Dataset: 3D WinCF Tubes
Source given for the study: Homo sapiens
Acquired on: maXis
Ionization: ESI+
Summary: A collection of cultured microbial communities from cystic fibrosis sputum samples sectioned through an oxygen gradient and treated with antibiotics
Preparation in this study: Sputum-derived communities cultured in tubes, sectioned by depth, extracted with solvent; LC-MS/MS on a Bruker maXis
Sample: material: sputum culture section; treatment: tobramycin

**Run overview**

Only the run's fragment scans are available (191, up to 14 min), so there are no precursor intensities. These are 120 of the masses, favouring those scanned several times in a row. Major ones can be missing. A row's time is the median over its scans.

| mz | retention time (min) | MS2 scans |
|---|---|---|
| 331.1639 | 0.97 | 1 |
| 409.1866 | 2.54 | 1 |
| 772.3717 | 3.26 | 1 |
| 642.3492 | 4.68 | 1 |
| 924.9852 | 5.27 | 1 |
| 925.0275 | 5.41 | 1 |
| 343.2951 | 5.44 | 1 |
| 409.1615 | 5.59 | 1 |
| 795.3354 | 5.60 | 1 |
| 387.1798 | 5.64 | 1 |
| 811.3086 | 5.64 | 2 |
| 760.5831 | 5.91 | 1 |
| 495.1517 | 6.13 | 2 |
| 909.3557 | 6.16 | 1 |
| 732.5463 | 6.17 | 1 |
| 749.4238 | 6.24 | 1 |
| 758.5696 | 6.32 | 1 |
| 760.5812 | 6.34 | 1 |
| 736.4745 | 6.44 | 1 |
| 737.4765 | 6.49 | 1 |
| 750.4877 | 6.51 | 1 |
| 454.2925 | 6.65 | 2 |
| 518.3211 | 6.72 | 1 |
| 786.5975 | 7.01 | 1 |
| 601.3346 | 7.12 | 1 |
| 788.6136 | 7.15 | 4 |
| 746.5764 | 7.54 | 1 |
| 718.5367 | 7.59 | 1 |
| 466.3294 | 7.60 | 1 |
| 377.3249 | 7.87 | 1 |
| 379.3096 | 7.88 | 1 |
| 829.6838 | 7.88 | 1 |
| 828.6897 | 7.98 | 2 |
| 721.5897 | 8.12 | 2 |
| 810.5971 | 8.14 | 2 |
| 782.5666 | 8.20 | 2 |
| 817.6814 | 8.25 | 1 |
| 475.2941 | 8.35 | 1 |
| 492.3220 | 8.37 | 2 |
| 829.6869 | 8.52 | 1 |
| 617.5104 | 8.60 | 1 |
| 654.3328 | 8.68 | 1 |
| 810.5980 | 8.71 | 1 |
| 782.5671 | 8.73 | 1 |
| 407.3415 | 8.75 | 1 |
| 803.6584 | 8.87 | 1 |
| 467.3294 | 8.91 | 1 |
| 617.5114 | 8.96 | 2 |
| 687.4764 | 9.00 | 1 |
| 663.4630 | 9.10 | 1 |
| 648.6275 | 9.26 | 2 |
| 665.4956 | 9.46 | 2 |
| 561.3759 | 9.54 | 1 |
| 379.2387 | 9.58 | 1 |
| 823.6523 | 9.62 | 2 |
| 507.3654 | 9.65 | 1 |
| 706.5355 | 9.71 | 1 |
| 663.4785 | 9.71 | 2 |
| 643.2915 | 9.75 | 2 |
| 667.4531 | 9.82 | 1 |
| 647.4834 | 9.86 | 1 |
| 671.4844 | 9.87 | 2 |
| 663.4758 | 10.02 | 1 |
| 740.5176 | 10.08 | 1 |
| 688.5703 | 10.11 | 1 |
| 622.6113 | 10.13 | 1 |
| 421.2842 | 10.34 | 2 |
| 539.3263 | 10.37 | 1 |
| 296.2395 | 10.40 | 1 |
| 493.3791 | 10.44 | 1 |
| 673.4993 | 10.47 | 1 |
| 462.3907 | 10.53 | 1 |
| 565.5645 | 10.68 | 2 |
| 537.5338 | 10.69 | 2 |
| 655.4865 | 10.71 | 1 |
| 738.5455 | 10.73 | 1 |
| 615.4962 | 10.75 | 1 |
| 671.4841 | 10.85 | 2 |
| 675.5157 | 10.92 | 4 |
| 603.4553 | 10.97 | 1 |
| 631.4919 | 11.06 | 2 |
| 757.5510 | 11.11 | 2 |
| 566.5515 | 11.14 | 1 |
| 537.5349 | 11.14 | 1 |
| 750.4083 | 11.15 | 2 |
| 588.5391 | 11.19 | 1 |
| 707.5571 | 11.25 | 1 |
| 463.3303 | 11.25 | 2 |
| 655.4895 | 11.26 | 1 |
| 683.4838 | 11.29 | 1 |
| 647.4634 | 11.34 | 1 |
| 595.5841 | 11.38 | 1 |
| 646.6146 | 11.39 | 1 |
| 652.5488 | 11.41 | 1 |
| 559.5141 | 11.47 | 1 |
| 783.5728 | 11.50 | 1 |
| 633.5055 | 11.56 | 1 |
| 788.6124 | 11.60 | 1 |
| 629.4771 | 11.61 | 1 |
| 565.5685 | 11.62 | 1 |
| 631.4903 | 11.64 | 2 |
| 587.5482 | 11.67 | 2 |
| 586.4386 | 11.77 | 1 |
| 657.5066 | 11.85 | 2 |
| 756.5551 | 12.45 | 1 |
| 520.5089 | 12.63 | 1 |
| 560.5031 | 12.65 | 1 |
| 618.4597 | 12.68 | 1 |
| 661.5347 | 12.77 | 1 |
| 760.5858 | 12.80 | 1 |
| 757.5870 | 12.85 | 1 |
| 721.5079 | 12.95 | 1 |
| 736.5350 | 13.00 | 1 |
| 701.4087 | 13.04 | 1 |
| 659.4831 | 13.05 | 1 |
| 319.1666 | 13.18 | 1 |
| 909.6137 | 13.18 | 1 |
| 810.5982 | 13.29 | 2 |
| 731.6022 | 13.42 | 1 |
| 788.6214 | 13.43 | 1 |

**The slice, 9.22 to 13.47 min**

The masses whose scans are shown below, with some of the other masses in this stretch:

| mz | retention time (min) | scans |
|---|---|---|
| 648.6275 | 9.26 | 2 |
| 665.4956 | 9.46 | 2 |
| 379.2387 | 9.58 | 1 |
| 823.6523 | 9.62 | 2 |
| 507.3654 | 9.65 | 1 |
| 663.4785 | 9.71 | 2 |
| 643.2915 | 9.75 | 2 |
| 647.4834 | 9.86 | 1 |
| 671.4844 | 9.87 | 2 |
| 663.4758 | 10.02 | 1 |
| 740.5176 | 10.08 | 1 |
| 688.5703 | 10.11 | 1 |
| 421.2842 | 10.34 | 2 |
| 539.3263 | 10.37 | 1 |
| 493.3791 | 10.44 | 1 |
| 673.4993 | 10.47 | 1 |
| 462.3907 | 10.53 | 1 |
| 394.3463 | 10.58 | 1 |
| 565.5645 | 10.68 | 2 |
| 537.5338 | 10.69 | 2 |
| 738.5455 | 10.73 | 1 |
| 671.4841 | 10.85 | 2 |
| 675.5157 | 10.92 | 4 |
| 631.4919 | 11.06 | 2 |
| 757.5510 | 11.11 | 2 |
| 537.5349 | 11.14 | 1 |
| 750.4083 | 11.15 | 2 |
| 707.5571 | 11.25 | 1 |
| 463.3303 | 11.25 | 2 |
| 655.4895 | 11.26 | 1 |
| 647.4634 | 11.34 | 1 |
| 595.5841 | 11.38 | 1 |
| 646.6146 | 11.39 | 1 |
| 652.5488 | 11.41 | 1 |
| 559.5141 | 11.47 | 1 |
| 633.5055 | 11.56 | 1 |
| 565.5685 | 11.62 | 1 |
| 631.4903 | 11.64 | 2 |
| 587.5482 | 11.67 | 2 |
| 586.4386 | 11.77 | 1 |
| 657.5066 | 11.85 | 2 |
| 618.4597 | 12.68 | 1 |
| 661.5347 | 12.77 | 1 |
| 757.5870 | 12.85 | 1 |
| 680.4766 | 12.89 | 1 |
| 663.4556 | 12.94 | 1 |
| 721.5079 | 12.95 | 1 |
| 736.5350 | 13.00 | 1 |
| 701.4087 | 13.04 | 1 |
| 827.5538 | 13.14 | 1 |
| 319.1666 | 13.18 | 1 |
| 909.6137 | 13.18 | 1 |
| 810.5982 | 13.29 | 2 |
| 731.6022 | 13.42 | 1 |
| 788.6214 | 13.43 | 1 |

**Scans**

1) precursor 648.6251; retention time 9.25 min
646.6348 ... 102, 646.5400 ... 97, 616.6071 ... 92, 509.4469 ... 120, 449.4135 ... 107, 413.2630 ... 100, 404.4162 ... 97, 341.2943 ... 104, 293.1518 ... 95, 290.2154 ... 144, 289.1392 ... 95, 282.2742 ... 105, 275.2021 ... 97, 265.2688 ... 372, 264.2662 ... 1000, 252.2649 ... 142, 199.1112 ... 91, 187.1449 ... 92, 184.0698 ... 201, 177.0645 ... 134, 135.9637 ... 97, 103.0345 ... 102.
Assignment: Probably Cer 42:2;O2, C42H81NO3, as [M+H]+.

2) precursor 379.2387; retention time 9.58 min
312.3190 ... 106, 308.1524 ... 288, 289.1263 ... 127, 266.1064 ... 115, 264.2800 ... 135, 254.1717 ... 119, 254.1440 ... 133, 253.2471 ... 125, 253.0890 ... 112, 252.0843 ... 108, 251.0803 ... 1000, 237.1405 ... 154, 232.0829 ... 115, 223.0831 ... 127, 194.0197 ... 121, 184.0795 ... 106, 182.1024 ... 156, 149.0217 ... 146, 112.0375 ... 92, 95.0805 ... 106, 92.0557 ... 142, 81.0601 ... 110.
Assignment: Best ion formula, uncertain: C24H31N2O2+. Some main peaks are unassigned, so the spectrum may be mixed.

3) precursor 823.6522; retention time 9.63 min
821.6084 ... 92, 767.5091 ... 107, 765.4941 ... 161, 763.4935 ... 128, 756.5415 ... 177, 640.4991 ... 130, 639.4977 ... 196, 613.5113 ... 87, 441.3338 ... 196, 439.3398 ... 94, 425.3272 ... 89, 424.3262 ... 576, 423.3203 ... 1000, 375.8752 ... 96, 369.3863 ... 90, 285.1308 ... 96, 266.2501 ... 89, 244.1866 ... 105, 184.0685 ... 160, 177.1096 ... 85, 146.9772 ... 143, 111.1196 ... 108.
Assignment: Best ion formula, uncertain: C54H88NaO4+. This scan alone may not settle the call.
Peak assignments: m/z 613.5113 C38H70NaO4+ | m/z 423.3203 C27H44NaO2+

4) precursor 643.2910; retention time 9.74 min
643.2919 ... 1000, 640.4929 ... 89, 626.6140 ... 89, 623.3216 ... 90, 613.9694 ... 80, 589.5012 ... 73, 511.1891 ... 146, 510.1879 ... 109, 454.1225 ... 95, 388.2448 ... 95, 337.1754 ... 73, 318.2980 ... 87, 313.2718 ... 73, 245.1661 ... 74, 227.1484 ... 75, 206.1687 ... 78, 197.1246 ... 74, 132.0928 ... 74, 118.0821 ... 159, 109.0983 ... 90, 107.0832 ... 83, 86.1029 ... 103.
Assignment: The ion is C33H50NaO7P2+. This ion alone may not settle the call.

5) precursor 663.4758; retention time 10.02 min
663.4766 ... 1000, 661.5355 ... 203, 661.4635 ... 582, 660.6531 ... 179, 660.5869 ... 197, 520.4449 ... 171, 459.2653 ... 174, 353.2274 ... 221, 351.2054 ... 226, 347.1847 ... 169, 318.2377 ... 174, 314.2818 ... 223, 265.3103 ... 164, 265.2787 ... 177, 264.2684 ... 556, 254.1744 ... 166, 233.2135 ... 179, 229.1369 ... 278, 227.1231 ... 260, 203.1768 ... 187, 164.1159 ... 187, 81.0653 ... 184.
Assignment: Not annotated.

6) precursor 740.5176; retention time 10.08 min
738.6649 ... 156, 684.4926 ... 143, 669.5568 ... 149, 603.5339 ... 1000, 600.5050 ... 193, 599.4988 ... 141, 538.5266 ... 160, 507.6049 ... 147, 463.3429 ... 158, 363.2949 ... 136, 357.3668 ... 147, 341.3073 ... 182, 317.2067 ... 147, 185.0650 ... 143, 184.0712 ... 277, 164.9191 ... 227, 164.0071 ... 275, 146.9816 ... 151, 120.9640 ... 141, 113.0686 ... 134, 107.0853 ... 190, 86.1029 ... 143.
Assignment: Best ion formula, uncertain: C41H75NO8P+. This scan alone may not settle the call.

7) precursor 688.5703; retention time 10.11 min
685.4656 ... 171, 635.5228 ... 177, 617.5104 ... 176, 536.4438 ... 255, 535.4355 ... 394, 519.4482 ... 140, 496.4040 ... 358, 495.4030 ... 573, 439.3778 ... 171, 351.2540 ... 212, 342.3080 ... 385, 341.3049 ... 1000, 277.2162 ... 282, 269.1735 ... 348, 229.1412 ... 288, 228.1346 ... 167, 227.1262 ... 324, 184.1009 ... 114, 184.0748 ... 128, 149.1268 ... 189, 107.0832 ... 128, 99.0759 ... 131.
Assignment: Fragments with one fitting formula: 149.1268 C6H17N2O2+.

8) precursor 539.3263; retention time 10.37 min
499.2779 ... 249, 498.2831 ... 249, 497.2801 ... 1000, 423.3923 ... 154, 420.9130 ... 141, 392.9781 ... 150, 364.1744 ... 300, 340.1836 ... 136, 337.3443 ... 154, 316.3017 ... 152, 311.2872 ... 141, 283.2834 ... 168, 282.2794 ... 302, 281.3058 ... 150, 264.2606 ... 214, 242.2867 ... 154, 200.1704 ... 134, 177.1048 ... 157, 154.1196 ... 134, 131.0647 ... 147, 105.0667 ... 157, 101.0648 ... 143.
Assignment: Best ion formula, uncertain: C31H49NaO4P+. This ion alone may not settle the call. Some main peaks are unassigned, so the spectrum may be mixed.

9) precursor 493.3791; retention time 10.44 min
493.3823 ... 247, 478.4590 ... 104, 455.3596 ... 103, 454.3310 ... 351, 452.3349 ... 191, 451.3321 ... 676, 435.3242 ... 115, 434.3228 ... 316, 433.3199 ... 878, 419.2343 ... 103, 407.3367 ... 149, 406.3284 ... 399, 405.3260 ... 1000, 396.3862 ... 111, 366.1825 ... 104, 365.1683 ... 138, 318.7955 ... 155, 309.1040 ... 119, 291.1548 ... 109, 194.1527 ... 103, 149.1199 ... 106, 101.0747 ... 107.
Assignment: Mass differences fit C3H6 to 451.3321.

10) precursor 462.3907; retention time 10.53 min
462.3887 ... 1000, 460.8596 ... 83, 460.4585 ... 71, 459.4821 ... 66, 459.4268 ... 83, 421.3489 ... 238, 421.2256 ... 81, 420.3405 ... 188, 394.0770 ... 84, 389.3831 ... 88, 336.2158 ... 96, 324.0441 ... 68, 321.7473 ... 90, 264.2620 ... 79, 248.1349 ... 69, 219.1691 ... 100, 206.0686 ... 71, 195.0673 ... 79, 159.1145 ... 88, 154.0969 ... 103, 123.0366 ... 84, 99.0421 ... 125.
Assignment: The ion is C27H53NNaO3+. This ion alone may not settle the call.

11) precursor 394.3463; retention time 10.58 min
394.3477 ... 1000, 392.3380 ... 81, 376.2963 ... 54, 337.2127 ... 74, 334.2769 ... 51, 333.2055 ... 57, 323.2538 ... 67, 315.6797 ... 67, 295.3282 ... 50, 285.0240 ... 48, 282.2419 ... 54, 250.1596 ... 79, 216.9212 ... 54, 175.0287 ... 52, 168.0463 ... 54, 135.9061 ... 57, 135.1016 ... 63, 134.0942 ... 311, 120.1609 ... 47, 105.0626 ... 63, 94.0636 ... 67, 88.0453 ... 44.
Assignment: The ion is C28H44N+. This scan alone may not settle the call.

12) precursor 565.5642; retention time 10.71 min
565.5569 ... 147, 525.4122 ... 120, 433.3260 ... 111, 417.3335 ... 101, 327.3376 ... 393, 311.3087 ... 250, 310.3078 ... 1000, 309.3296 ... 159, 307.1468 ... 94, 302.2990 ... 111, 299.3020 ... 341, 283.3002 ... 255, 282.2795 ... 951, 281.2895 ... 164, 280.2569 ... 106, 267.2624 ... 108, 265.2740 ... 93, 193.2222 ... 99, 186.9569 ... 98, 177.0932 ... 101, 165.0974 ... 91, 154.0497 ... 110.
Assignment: Best ion formula, uncertain: C36H73N2O2+.
Ranked candidates for C36H72N2O2 [M+H]+: N-[2-(hexadecanoylamino)ethyl]octadecanamide, CCCCCCCCCCCCCCCCCC(=O)NCCNC(=O)CCCCCCCCCCCCCCC (0.37) | N-[4-(hexadecanoylamino)butyl]hexadecanamide, CCCCCCCCCCCCCCCC(=O)NCCCCNC(=O)CCCCCCCCCCCCCCC (0.05) | not listed (0.58)
Peak assignments: m/z 327.3376 C20H43N2O+ | m/z 310.3078 C20H40NO+ | m/z 299.3020 C18H39N2O+ | m/z 283.3002 C19H39O+ | m/z 282.2795 C18H36NO+

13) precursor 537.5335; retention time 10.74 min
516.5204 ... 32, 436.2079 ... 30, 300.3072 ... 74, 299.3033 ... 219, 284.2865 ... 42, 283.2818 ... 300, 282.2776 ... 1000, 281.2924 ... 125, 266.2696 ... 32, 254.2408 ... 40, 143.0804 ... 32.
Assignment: Likely formula C34H68N2O2 ([M+H]+, ion C34H69N2O2+). This scan alone may not settle the call.
Ranked candidates for C34H68N2O2 [M+H]+: N-[2-(hexadecanoylamino)ethyl]hexadecanamide, CCCCCCCCCCCCCCCC(=O)NCCNC(=O)CCCCCCCCCCCCCCC (0.22) | 2-hexyl-N-[2-(2-hexyldecanoylamino)ethyl]decanamide, CCCCCCCCC(CCCCCC)C(=O)NCCNC(=O)C(CCCCCC)CCCCCCCC (0.03) | not listed (0.75)
Peak assignments: m/z 299.3033 C18H39N2O+ | m/z 282.2776 C18H36NO+ | m/z 281.2924 C18H37N2+

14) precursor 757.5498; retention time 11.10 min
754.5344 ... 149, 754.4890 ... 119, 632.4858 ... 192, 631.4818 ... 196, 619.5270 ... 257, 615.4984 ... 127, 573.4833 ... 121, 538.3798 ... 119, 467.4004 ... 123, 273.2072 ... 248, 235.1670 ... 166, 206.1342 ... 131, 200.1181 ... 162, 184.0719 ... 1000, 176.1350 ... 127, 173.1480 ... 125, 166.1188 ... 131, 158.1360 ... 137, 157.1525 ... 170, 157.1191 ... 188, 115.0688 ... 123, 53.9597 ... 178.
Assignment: Best ion formula, uncertain: C41H78N2O8P+.
Peak assignments: m/z 235.1670 C15H23O2+

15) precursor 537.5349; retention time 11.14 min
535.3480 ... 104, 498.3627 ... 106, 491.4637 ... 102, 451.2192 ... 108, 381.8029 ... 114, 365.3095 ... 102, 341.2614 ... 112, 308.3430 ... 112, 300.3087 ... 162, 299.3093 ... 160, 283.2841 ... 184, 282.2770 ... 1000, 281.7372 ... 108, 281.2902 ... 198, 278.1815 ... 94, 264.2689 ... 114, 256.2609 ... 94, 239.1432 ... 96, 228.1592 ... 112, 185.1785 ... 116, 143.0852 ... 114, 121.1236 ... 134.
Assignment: Best ion formula, uncertain: C34H69N2O2+.

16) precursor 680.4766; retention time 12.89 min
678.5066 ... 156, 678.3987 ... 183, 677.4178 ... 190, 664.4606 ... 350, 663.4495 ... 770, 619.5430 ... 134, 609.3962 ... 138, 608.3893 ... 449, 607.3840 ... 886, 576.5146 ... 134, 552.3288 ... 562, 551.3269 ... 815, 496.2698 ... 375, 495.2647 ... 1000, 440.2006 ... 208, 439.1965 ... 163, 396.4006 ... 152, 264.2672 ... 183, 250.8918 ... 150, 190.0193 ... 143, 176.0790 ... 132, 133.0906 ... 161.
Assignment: Best ion formula, uncertain: C42H67NO4P+.
Peak assignments: m/z 663.4495 C42H64O4P+ loss of NH3 | m/z 608.3893 C37H55NO4P+ loss of C5H12 | m/z 607.3840 C38H56O4P+ loss of C4H11N | m/z 576.5146 C40H66NO+ loss of C2HO3P | m/z 551.3269 C34H48O4P+ loss of C8H19N | m/z 495.2647 C30H40O4P+ loss of C12H27N | m/z 440.2006 C25H31NO4P+ | m/z 264.2672 C18H34N+

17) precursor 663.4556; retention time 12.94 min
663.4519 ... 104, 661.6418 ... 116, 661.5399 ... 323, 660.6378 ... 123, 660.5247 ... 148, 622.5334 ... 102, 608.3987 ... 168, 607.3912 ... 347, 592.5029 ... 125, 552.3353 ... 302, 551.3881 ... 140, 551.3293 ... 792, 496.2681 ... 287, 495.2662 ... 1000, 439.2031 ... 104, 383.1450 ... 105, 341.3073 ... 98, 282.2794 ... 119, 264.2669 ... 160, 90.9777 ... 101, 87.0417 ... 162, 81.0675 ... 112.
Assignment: [M+H]+ of C42H63O4P; a weak lead is Tris(2,4-di-tert-butylphenyl)phosphate, CC(C)(C)c1ccc(OP(=O)(Oc2ccc(C(C)(C)C)cc2C(C)(C)C)Oc2ccc(C(C)(C)C)cc2C(C)(C)C)c(C(C)(C)C)c1 or something close to it. Class: Organic phosphoric acids and derivatives.
Ranked candidates for C42H63O4P [M+H]+: Tris(2,4-di-tert-butylphenyl)phosphate, CC(C)(C)c1ccc(OP(=O)(Oc2ccc(C(C)(C)C)cc2C(C)(C)C)Oc2ccc(C(C)(C)C)cc2C(C)(C)C)c(C(C)(C)C)c1 (0.43) | tris(2,6-ditert-butylphenyl) phosphate, CC(C)(C)c1cccc(C(C)(C)C)c1OP(=O)(Oc1c(C(C)(C)C)cccc1C(C)(C)C)Oc1c(C(C)(C)C)cccc1C(C)(C)C (0.10) | tris(2,5-ditert-butylphenyl) phosphate, CC(C)(C)c1ccc(C(C)(C)C)c(OP(=O)(Oc2cc(C(C)(C)C)ccc2C(C)(C)C)Oc2cc(C(C)(C)C)ccc2C(C)(C)C)c1 (0.04) | tris(2,3-ditert-butylphenyl) phosphate, CC(C)(C)c1cccc(OP(=O)(Oc2cccc(C(C)(C)C)c2C(C)(C)C)Oc2cccc(C(C)(C)C)c2C(C)(C)C)c1C(C)(C)C (0.03) | not listed (0.40)
Peak assignments: m/z 663.4519 C42H64O4P+ (precursor) | m/z 607.3912 C38H56O4P+ loss of C4H8 | m/z 551.3293 C34H48O4P+ loss of C8H16 | m/z 495.2662 C30H40O4P+ loss of C12H24 | m/z 439.2031 C26H32O4P+

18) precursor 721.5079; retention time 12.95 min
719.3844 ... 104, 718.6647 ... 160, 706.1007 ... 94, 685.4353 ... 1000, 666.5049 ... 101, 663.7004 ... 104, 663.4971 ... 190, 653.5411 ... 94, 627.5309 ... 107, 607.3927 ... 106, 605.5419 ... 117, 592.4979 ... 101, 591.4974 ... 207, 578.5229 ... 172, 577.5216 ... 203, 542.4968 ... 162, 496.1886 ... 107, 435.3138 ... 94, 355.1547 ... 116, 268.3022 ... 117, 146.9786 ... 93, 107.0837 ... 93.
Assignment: Best ion formula, uncertain: C44H70N2O4P+. This ion alone may not settle the call.

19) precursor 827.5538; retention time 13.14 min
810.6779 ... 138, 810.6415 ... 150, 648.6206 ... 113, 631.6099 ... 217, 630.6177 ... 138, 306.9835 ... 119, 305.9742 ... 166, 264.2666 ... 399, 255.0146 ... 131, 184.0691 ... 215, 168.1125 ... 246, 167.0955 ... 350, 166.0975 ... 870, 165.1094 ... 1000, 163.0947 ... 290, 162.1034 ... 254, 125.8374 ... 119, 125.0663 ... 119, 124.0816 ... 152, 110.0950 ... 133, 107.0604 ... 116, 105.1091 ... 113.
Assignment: Best ion formula, uncertain: C44H80N2O10P+.
Peak assignments: m/z 631.6099 C41H79N2O2+ loss of C3HO8P | m/z 630.6177 C42H80NO2+ loss of C2NO8P | m/z 264.2666 C18H34N+ | m/z 163.0947 C7H15O4+ | m/z 110.0950 C7H12N+

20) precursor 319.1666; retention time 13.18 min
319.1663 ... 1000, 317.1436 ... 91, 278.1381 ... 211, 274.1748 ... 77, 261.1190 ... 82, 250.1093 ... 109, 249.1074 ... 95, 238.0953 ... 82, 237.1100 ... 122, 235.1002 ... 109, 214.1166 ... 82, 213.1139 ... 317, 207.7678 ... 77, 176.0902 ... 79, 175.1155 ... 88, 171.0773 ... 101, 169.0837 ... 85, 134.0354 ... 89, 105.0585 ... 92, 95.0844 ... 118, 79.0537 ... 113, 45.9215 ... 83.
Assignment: Fragments with one fitting formula: 79.0537 C6H7+. Formula candidates: C17H23N2O4+, score 0.14.

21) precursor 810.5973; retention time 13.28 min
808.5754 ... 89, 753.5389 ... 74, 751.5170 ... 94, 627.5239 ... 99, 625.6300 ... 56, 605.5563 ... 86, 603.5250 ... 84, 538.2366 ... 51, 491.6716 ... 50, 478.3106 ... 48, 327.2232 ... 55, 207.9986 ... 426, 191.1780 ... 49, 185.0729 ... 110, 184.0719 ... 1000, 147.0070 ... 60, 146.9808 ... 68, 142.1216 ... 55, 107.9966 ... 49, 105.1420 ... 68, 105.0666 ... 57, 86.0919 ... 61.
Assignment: Probably PC 38:4, C46H84NO8P, as [M+H]+.
Peak assignments: m/z 753.5389 C43H78O8P+ loss of C3H7N | m/z 625.6300 C44H81O+ loss of C2H4NO7P | m/z 605.5563 C36H78O4P+ | m/z 207.9986 C5H7NO6P+ | m/z 191.1780 C14H23+ | m/z 142.1216 C8H16NO+

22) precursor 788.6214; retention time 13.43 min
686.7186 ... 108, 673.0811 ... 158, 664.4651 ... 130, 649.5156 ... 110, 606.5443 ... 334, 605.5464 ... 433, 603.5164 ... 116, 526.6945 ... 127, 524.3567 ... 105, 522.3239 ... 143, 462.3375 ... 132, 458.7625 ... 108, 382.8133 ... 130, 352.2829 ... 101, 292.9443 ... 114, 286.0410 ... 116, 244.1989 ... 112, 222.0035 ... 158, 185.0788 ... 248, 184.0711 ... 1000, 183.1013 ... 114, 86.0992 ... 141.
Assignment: Best ion formula, uncertain: C44H87NO8P+. This scan alone may not settle the call.
Peak assignments: m/z 649.5156 C36H74O7P+ loss of C8H13NO | m/z 606.5443 C38H72NO4+ loss of C6H15O4P | m/z 605.5464 C39H73O4+ loss of C5H14NO4P | m/z 352.2829 C21H38NO3+ | m/z 185.0788 C9H13O4+ | m/z 183.1013 C10H15O3+

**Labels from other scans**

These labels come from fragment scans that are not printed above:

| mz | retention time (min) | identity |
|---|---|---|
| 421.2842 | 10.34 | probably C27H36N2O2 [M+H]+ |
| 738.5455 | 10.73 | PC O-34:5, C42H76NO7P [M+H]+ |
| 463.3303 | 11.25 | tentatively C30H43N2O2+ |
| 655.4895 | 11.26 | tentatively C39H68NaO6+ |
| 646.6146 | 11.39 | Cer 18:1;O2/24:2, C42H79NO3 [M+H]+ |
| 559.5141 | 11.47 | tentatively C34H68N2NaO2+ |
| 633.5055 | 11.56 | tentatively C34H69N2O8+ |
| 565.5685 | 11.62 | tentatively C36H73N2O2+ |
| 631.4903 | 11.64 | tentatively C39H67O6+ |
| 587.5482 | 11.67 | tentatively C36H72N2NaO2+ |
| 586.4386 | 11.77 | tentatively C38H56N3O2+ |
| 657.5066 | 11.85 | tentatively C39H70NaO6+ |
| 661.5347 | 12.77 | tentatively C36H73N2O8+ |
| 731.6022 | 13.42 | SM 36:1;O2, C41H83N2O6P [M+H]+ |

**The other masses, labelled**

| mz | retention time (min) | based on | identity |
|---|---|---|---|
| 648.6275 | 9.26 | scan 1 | likely Cer 42:2;O2, C42H81NO3 [M+H]+ |
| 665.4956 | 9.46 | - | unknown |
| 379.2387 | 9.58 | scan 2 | tentatively C24H31N2O2+ (the spectrum may be mixed) |
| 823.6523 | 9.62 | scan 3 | tentatively C54H88NaO4+ |
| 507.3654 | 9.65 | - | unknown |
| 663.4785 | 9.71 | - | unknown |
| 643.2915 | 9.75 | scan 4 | probably C33H50NaO7P2+ |
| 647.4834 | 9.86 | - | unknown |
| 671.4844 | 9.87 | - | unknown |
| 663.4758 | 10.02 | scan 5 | unknown |
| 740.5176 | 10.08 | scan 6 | tentatively C41H75NO8P+ |
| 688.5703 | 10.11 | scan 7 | unknown |
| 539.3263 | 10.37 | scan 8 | tentatively C31H49NaO4P+ (the spectrum may be mixed) |
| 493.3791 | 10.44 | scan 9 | unknown |
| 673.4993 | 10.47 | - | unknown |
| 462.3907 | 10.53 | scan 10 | probably C27H53NNaO3+ |
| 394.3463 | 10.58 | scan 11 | probably C28H44N+ |
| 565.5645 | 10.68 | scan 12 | tentatively C36H73N2O2+ |
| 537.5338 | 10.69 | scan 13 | probably C34H68N2O2 [M+H]+ |
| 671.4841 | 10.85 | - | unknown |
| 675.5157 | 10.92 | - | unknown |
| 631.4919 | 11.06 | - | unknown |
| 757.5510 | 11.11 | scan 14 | tentatively C41H78N2O8P+ |
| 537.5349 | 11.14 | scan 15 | tentatively C34H69N2O2+ |
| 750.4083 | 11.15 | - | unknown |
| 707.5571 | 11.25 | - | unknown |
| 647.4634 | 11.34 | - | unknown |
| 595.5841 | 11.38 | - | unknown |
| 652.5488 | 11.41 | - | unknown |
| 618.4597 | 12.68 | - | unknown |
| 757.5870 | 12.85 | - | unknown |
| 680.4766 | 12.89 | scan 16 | tentatively C42H67NO4P+ |
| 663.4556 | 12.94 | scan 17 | tentatively Tris(2,4-di-tert-butylphenyl)phosphate or an isomer, C42H63O4P [M+H]+, usually a lab contaminant |
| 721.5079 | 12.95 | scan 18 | tentatively C44H70N2O4P+ |
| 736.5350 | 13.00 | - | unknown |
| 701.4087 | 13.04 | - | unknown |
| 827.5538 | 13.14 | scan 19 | tentatively C44H80N2O10P+ |
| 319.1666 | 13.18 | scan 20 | unknown |
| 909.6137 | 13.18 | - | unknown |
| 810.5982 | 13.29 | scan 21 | likely PC 38:4, C46H84NO8P [M+H]+ |
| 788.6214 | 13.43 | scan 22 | tentatively C44H87NO8P+ |